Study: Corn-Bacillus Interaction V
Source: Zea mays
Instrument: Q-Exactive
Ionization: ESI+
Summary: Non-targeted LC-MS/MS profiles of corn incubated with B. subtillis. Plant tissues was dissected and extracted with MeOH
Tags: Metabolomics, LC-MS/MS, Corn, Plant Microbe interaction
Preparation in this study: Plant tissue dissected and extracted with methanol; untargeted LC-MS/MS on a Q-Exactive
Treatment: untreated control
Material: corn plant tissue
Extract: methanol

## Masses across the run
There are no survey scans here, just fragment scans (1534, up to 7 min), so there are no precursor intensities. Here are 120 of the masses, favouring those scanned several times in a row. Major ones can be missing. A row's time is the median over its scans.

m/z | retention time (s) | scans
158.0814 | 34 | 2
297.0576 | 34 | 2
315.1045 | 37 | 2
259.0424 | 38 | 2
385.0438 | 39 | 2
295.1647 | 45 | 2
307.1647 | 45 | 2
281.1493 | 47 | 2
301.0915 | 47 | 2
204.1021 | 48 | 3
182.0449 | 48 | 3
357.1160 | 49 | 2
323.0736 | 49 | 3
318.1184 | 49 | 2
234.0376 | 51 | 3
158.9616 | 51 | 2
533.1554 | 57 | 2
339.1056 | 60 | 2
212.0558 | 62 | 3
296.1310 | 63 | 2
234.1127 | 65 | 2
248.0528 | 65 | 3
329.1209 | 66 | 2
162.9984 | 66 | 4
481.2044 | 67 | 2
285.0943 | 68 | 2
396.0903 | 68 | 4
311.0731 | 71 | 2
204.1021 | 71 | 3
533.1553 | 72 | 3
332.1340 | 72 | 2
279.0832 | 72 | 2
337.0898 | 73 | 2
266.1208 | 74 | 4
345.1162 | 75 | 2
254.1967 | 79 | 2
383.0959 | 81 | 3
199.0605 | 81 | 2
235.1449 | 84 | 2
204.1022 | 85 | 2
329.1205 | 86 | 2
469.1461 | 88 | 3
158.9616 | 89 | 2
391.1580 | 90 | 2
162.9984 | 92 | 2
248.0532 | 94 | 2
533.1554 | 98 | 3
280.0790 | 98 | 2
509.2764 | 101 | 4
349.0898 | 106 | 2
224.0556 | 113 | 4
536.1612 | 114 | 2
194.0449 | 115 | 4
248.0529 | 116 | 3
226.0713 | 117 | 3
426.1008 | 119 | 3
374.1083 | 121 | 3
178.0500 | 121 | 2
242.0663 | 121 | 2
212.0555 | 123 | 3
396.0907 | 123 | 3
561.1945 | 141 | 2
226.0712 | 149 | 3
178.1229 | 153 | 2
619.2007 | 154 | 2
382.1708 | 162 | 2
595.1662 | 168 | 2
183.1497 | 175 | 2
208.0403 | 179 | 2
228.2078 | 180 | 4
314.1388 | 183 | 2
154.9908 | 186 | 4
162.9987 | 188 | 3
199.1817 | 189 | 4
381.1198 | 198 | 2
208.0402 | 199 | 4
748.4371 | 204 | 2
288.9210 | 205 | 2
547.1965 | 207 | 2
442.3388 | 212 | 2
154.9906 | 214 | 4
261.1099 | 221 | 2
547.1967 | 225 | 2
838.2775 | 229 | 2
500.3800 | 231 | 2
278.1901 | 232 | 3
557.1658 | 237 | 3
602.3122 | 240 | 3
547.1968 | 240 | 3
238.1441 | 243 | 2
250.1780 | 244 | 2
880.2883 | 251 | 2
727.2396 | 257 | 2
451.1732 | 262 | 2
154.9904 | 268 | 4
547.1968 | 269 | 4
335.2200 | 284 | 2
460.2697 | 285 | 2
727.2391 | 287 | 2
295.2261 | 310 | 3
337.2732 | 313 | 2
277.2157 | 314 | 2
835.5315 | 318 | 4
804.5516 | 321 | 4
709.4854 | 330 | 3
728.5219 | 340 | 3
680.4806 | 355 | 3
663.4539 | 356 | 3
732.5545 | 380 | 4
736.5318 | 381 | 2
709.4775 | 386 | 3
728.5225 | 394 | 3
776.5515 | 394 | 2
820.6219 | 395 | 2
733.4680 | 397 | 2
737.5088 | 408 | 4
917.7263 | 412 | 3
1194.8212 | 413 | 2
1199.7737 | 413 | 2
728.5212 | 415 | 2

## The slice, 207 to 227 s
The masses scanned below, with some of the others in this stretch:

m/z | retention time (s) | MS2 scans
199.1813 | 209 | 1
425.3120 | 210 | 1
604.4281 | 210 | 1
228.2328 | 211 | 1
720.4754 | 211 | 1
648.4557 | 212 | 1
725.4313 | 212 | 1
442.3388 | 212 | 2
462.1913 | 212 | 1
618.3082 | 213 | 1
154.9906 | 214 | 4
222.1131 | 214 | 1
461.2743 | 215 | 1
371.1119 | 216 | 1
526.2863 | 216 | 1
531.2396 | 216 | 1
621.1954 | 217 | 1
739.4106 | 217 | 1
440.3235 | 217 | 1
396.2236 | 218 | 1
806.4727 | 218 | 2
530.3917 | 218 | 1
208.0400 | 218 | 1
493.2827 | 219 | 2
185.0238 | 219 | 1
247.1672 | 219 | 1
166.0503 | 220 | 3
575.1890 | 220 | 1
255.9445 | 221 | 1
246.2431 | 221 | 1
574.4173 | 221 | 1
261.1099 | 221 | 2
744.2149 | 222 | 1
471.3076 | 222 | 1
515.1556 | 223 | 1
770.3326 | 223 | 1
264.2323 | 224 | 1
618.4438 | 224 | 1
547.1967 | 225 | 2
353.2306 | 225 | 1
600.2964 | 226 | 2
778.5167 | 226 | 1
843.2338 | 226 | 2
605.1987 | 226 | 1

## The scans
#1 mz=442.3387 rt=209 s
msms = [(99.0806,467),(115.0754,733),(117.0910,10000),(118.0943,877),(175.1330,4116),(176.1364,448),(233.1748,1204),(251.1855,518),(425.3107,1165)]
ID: Likely PPG (7), CC(O)COC(C)COC(C)COC(C)COC(C)COC(C)COC(C)CO (C21H44O8, [M+NH4]+). Likely class: Organooxygen compounds.
Chance of each structure for C21H44O8 [M+NH4]+: PPG (7), CC(O)COC(C)COC(C)COC(C)COC(C)COC(C)COC(C)CO (0.75) | CC(O)COCC(C)OCC(C)OCC(C)OCC(C)OCC(C)OCC(C)O (0.04) | other (0.21)
Peak assignments: 99.0806 C6H11O+ | 115.0754 C6H11O2+ | 117.0910 C6H13O2+ | 175.1330 C9H19O3+ | 233.1748 C12H25O4+ | 251.1855 C12H27O5+ (loss of C9H21NO3) | 425.3107 C21H45O8+ (loss of NH3)

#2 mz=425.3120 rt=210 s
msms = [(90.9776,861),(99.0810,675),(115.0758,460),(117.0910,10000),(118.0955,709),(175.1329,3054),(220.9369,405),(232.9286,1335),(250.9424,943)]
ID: Comes out with scan 1, and the two masses fit one molecule, C21H44O8, as [M+NH4]+ there and [M+H]+ here. Likely PPG (7), CC(O)COC(C)COC(C)COC(C)COC(C)COC(C)COC(C)CO (C21H44O8, [M+H]+).
Chance of each structure for C21H44O8 [M+H]+: PPG (7), CC(O)COC(C)COC(C)COC(C)COC(C)COC(C)COC(C)CO (0.77) | CC(O)COCC(C)OCC(C)OCC(C)OCC(C)OCC(C)OCC(C)O (0.04) | other (0.19)
Peak assignments: 99.0810 C6H11O+ | 115.0758 C6H11O2+ | 117.0910 C6H13O2+ | 175.1329 C9H19O3+

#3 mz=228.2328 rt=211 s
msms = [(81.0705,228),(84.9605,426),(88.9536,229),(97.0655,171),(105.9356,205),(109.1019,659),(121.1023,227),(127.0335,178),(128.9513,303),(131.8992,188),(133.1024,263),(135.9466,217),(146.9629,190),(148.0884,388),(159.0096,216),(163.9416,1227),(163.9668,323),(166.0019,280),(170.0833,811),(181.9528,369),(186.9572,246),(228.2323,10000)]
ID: Best ion formula, uncertain: C14H30NO+. This scan alone may not settle the call.

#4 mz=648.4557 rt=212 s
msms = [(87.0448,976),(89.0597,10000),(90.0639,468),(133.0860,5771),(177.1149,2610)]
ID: Best ion formula, uncertain: C30H66NO13+.
Peak assignments: 87.0448 C4H7O2+ | 89.0597 C4H9O2+ | 133.0860 C6H13O3+ | 177.1149 C11H15NO+•

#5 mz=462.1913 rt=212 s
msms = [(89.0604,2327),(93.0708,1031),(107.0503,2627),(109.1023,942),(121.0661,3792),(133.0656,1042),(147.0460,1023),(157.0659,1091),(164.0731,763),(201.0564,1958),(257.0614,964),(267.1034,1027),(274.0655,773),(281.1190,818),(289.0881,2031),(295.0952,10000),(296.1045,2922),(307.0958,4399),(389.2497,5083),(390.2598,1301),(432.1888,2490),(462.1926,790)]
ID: Best ion formula, uncertain: C27H28NO6+.
Chance of each structure for C27H29NO7 [M+H-H2O]+: COc1ccc(-c2cc(=O)oc3cc(OC(C)C(=O)NCC4CCC(C(=O)O)CC4)ccc23)cc1 (0.14) | COc1ccc(-c2cc(=O)oc3c(C)c(OCC(=O)NCC4CCC(C(=O)O)CC4)ccc23)cc1 (0.04) | other (0.82)
Peak assignments: 93.0708 C7H9+ | 133.0656 C9H9O+ | 267.1034 C20H13N+• | 295.0952 C18H15O4+ (loss of C9H13NO2) | 296.1045 C18H16O4+• | 307.0958 C19H15O4+ (loss of C8H13NO2) | 462.1926 precursor

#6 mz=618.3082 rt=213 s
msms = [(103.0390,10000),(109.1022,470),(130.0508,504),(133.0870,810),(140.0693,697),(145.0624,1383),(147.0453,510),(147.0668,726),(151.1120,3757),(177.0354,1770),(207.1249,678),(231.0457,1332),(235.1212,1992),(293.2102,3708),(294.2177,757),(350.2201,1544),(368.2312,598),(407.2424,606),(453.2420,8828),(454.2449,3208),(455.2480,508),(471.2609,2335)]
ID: Best ion formula, uncertain: C28H48N3O10S+. This scan alone may not settle the call.
Peak assignments: 103.0390 C4H7O3+ | 109.1022 C8H13+ | 130.0508 C5H8NO3+ | 151.1120 C10H15O+ | 177.0354 C8H7N3S+• | 231.0457 C4H11N2O9+ | 235.1212 C13H17NO3+• | 293.2102 C18H29O3+ | 294.2177 C16H28N3O2+ | 350.2201 C19H30N2O4+•

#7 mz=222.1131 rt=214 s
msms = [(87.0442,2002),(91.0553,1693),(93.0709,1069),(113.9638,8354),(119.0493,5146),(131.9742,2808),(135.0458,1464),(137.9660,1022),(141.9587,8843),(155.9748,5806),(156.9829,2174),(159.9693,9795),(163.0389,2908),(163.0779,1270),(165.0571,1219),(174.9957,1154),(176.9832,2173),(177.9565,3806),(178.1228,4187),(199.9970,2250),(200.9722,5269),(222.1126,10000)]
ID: Best ion formula, uncertain: C12H16NO3+. This scan alone may not settle the call. Much of the strong signal is not assigned to this ion.

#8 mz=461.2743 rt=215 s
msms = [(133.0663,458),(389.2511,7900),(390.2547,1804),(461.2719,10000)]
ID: Best ion formula, uncertain: C21H42NaO9+. This scan alone may not settle the call.
Chance of each structure for C21H42O9 [M+Na]+: CCCCCCOCCOCCOCCOCCOCCOCCOCCC(=O)O (0.26) | CC(O)COC(C)COC(C)COC(C)COC(C)COC(C)COCCC(=O)O (0.05) | other (0.69)
Peak assignments: 389.2511 C18H38NaO7+ (loss of C3H4O2) | 461.2719 precursor

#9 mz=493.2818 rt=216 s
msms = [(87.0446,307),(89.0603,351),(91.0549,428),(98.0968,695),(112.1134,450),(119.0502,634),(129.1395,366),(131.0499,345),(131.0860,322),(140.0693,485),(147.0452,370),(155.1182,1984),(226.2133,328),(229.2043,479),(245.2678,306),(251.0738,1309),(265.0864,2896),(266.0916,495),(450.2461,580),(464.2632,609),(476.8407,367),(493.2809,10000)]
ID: [M+H]+ of C28H36N4O4; a weak lead is O=C1C2c3cc(ccc3OC2c2ccc(O)cc2)C2CC(O)=NCCCN1CCCCNCCCN2 or something close to it.
Chance of each structure for C28H36N4O4 [M+H]+: O=C1C2c3cc(ccc3OC2c2ccc(O)cc2)C2CC(O)=NCCCN1CCCCNCCCN2 (0.37) | O=C1CC2NCCCCNCCCN(CCCN1)C(=O)C1c3cc2ccc3OC1c1ccc(O)cc1 (0.08) | O=C1CC2NCCCNCCCCN(CCCN1)C(=O)C=Cc1ccc(O)c(c1)Oc1ccc2cc1 (0.08) | O=C1CC2NCCCNCCCCN(CCCN1)C(=O)C1c3c(cccc32)OC1c1ccc(O)cc1 (0.06) | other (0.41)
Peak assignments: 87.0446 C4H7O2+ | 91.0549 C7H7+ | 98.0968 C6H12N+ | 129.1395 C7H17N2+ | 131.0499 C9H7O+ | 131.0860 C10H11+ | 140.0693 C5H8N4O+• | 155.1182 C8H15N2O+ | 265.0864 C17H13O3+ | 493.2809 precursor

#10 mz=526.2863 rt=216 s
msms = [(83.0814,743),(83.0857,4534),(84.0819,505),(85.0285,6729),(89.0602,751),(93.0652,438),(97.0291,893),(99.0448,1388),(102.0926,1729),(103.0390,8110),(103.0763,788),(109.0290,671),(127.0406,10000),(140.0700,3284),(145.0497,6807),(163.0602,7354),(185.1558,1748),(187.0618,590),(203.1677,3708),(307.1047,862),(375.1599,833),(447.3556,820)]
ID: Best ion formula, uncertain: C23H44NO12+.
Peak assignments: 83.0857 C6H11+ | 85.0285 C4H5O2+ | 89.0602 C4H9O2+ | 97.0291 C5H5O2+ | 99.0448 C5H7O2+ | 103.0390 C4H7O3+ | 103.0763 C5H11O2+ | 109.0290 C6H5O2+ | 145.0497 C6H9O4+ | 163.0602 C6H11O5+ | 203.1677 C14H21N+•

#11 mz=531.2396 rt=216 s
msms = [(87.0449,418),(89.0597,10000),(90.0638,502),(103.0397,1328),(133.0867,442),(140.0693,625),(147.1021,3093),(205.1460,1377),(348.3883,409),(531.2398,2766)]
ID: Ion C23H40NaO12+, likely [M+Na]+ of C23H40O12; structure open. This ion alone may not settle the call.
Peak assignments: 87.0449 C4H7O2+ | 89.0597 C4H9O2+ | 103.0397 C4H7O3+ | 133.0867 C6H13O3+ | 147.1021 C7H15O3+ | 531.2398 precursor

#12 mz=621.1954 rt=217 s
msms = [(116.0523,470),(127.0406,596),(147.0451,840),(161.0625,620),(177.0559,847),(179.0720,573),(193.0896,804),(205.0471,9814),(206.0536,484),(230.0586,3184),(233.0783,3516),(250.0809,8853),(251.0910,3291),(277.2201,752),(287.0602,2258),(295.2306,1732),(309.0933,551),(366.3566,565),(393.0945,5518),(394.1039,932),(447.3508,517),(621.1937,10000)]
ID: Ion C31H34NaO12+, likely [M+Na]+ of C31H34O12; structure open.
Chance of each structure for C31H34O12 [M+Na]+: COc1cc(C(O)C(CO)Oc2c(OC)cc(C3Oc4c(O)cc(C=CC=O)cc4C3CO)cc2OC)cc(OC)c1O (in silico) (0.12) | COc1cc(C(O)C(CO)Oc2c(OC)cc(C3Oc4c(OC)cc(C=CC(=O)O)cc4C3CO)cc2OC)ccc1O (in silico) (0.03) | other (0.85)
Peak assignments: 147.0451 C9H7O2+ | 205.0471 C9H10NaO4+ | 230.0586 C13H10O4+• | 233.0783 C11H14NaO4+ | 250.0809 C11H15NaO5+• | 251.0910 C13H15O5+ | 287.0602 C8H15O11+ | 309.0933 C13H18NaO7+ | 393.0945 C20H18NaO7+ | 621.1937 precursor

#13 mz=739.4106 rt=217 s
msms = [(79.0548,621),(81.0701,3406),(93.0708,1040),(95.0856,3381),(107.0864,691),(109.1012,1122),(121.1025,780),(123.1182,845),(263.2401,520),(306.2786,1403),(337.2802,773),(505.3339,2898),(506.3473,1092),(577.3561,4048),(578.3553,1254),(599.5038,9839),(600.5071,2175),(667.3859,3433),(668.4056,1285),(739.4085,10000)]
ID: Neutral losses: C6H10O5 to 577.3561. Low-mass fragments fit 109.1012 C8H13+, 107.0864 C8H11+, 95.0856 C7H11+, 93.0708 C7H9+, 81.0701 C6H9+, 79.0548 C6H7+.

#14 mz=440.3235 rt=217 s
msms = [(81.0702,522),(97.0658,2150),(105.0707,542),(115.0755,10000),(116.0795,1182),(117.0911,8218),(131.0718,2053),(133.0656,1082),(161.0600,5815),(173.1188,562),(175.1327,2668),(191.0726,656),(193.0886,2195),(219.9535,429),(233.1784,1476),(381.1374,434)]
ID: Ion C21H46NO8+, likely [M+NH4]+ of C21H42O8; structure open. This scan alone may not settle the call.
Chance of each structure for C21H42O8 [M+NH4]+: CC(O)COC(C)COC(C)COC(C)COC(C)COC(C)COCC1CO1 (in silico) (0.10) | other (0.90)
Peak assignments: 81.0702 C6H9+ | 105.0707 C8H9+ | 115.0755 C6H11O2+ | 117.0911 C6H13O2+ | 133.0656 C9H9O+ | 161.0600 C10H9O2+ | 175.1327 C9H19O3+ | 233.1784 C15H23NO+•

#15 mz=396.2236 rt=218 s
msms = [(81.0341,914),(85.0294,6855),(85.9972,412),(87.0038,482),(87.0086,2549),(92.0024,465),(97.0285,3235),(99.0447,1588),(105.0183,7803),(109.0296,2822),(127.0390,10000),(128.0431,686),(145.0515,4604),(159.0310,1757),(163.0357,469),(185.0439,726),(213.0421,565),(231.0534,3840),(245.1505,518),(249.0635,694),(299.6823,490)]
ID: Composition C17H34NO9+; not identified further. Likely class: Fatty Acyls.
Peak assignments: 81.0341 C5H5O+ | 85.0294 C4H5O2+ | 87.0086 C3H3O3+ | 97.0285 C5H5O2+ | 99.0447 C5H7O2+ | 105.0183 C3H5O4+ | 127.0390 C6H7O3+ | 159.0310 C9H5NO2+• | 185.0439 C8H9O5+

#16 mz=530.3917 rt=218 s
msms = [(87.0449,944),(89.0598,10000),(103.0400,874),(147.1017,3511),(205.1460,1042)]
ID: Ion C25H56NO10+, likely [M+NH4]+ of C25H52O10; structure open.
Chance of each structure for C25H52O10 [M+NH4]+: CC(CO)OCC(C)OCC(C)OCC(C)OCC(C)OCC(C)OCC(C)OCCOCCO (in silico) (0.08) | COCC(O)COC(C)COC(C)COC(C)COC(C)COC(C)COC(C)COC(C)CO (0.03) | other (0.89)
Peak assignments: 87.0449 C4H7O2+ | 89.0598 C4H9O2+ | 103.0400 C4H7O3+ | 147.1017 C7H15O3+ | 205.1460 C13H19NO+•

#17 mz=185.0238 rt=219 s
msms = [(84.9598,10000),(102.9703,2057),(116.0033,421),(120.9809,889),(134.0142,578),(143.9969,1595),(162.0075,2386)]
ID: Probably not a sample metabolite as such: calcium adduct ion, CaC5H9N2O3+.

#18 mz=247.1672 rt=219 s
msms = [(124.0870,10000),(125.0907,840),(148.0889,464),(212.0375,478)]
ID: Best ion formula, uncertain: C12H19N6+. This scan alone may not settle the call.
Peak assignments: 124.0870 C6H10N3+ (loss of C6H9N3)

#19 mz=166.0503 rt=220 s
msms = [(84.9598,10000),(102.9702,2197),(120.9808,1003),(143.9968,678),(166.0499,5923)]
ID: Probably not a sample metabolite as such: calcium adduct ion, CaC2H12N3O3+.

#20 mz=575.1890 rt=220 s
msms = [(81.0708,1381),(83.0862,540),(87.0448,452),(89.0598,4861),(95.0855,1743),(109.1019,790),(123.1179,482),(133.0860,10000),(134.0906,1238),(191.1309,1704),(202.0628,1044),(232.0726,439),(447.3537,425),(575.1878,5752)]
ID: Low-mass fragments fit 109.1019 C8H13+, 95.0855 C7H11+, 89.0598 C4H9O2+, 83.0862 C6H11+, 81.0708 C6H9+. Often a marker: 89.0598 (polyethylene glycol unit); isomers are possible.

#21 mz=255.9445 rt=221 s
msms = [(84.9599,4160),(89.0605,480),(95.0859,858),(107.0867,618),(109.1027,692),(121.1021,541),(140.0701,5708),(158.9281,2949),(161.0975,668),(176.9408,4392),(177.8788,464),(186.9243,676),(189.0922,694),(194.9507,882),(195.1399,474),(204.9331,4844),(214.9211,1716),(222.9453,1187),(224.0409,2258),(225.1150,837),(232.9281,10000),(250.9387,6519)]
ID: Reads as inorganic or metal-containing ion.

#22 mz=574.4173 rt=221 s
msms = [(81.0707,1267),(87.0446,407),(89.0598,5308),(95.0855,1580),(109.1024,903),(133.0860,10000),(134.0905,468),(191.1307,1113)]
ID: Ion C27H60NO11+, likely [M+NH4]+ of C27H56O11; structure open. Likely class: Organooxygen compounds.
Chance of each structure for C27H56O11 [M+NH4]+: CC(CO)OCC(C)OCC(C)OCC(C)OCC(C)OCC(C)OCC(C)OCCOCCOCCO (in silico) (0.14) | other (0.86)
Peak assignments: 81.0707 C6H9+ | 87.0446 C4H7O2+ | 89.0598 C4H9O2+ | 95.0855 C7H11+ | 133.0860 C6H13O3+ | 191.1307 C12H17NO+•

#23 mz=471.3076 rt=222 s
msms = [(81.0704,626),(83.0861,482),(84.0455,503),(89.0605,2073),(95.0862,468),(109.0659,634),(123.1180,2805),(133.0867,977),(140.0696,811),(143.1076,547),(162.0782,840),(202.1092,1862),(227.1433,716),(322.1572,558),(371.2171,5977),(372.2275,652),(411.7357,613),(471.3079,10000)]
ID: Best ion formula, uncertain: C24H43N2O7+. This scan alone may not settle the call.
Peak assignments: 81.0704 C6H9+ | 83.0861 C6H11+ | 95.0862 C7H11+ | 143.1076 C8H15O2+ | 162.0782 C9H10N2O+• | 202.1092 C12H14N2O+• | 227.1433 C16H19O+ | 371.2171 C18H31N2O6+ (loss of C6H12O) | 471.3079 precursor

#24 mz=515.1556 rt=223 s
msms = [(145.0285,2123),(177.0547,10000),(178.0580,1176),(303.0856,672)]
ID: Ion C26H27O11+, likely [M+H]+ of C26H26O11; structure open. Likely class: Cinnamic acids and derivatives.
Chance of each structure for C26H28O12 [M+H-H2O]+: COc1cc(C=CC(=O)OC2C(O)C(O)C(O)C(OC(=O)C=Cc3ccc(O)c(OC)c3)C2O)ccc1O (0.09) | COc1cc(C=CC(=O)OC2C(O)C(O)C(OC(=O)C=Cc3ccc(O)c(OC)c3)C(O)C2O)ccc1O (0.06) | other (0.85)
Peak assignments: 145.0285 C9H5O2+ | 177.0547 C10H9O3+ | 303.0856 C16H15O6+

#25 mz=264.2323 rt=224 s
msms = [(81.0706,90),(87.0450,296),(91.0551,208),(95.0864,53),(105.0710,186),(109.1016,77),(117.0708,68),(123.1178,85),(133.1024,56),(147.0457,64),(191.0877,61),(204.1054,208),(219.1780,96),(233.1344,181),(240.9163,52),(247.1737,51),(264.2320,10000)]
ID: Best ion formula, uncertain: C17H30NO+. This scan alone may not settle the call.

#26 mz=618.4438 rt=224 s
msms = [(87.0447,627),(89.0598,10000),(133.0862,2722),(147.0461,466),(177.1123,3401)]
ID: Ion C29H64NO12+, likely [M+NH4]+ of C29H60O12; structure open. Likely class: Organooxygen compounds.
Chance of each structure for C29H60O12 [M+NH4]+: CC(CO)OCC(C)OCC(C)OCC(C)OCC(C)OCC(C)OCC(C)OCCOCCOCCOCCO (in silico) (0.09) | CC(O)COC(C)COC(C)COC(C)COC(C)COC(C)COC(C)COCCOCCOCCOCCO (in silico) (0.03) | CCCCCCCOCCOCCOCCOCCOCCOCCOCCOCCOCCOCCOCCO (0.03) | other (0.85)
Peak assignments: 87.0447 C4H7O2+ | 89.0598 C4H9O2+ | 133.0862 C6H13O3+ | 177.1123 C8H17O4+

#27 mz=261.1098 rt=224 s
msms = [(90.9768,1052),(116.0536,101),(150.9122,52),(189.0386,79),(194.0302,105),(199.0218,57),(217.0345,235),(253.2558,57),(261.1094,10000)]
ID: Best ion formula, uncertain: C13H18NaO4+. This scan alone may not settle the call.

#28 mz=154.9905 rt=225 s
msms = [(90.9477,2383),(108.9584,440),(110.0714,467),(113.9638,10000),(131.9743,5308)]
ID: Reads as inorganic or metal-containing ion.

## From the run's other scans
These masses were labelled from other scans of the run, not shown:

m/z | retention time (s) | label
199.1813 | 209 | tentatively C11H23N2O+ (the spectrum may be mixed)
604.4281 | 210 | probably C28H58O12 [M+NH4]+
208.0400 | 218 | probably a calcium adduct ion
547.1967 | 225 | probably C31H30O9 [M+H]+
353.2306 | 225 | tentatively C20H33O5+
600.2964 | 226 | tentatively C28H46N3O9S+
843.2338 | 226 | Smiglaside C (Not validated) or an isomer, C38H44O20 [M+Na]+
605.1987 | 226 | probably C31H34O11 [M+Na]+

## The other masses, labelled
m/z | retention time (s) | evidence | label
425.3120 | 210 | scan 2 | likely PPG (7), C21H44O8 [M+H]+, usually a lab contaminant
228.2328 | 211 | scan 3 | tentatively C14H30NO+
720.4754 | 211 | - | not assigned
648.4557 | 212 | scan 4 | tentatively C30H66NO13+
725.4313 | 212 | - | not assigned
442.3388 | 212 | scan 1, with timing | probably [M+NH4]+ of the molecule that gives 425.3120 (likely PPG (7)), usually a lab contaminant
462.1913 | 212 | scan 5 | tentatively C27H28NO6+
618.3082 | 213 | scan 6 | tentatively C28H48N3O10S+
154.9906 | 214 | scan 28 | probably an inorganic or metal-containing ion
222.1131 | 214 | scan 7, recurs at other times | tentatively C12H16NO3+ (the spectrum may be mixed) (perhaps background, or a peak's tail)
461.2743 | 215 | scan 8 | tentatively C21H42NaO9+
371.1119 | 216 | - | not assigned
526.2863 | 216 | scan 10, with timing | probably [M+NH4]+ of the molecule that gives 531.2396 (C23H40O12)
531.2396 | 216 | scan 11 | probably C23H40O12 [M+Na]+
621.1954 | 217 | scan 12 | probably C31H34O12 [M+Na]+
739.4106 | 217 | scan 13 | not assigned
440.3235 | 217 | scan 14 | probably C21H42O8 [M+NH4]+
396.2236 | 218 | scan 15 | C17H34NO9+
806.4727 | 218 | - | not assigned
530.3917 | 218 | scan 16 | probably C25H52O10 [M+NH4]+
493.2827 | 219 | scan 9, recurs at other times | tentatively O=C1C2c3cc(ccc3OC2c2ccc(O)cc2)C2CC(O)=NCCCN1CCCCNCCCN2 or an isomer, C28H36N4O4 [M+H]+ (perhaps background, or a peak's tail)
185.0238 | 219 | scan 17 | probably a calcium adduct ion
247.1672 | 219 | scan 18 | tentatively C12H19N6+
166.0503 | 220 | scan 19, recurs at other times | probably a calcium adduct ion (perhaps background, or a peak's tail)
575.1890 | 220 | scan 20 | not assigned
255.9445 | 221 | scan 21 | probably an inorganic or metal-containing ion
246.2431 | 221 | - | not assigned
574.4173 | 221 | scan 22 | probably C27H56O11 [M+NH4]+
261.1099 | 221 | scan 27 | tentatively C13H18NaO4+
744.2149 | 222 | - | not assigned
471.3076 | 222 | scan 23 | tentatively C24H43N2O7+
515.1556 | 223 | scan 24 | probably C26H26O11 [M+H]+
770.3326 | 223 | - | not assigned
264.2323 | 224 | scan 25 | tentatively C17H30NO+
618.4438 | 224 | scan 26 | probably C29H60O12 [M+NH4]+
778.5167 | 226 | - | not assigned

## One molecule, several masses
- At 210 s, 2 masses probably come from one molecule, likely PPG (7) (C21H44O8), usually a lab contaminant: 425.3120 [M+H]+ and 442.3388 [M+NH4]+.
- At 216 s, 2 masses probably come from one molecule, C23H40O12: 531.2396 [M+Na]+ and 526.2863 [M+NH4]+.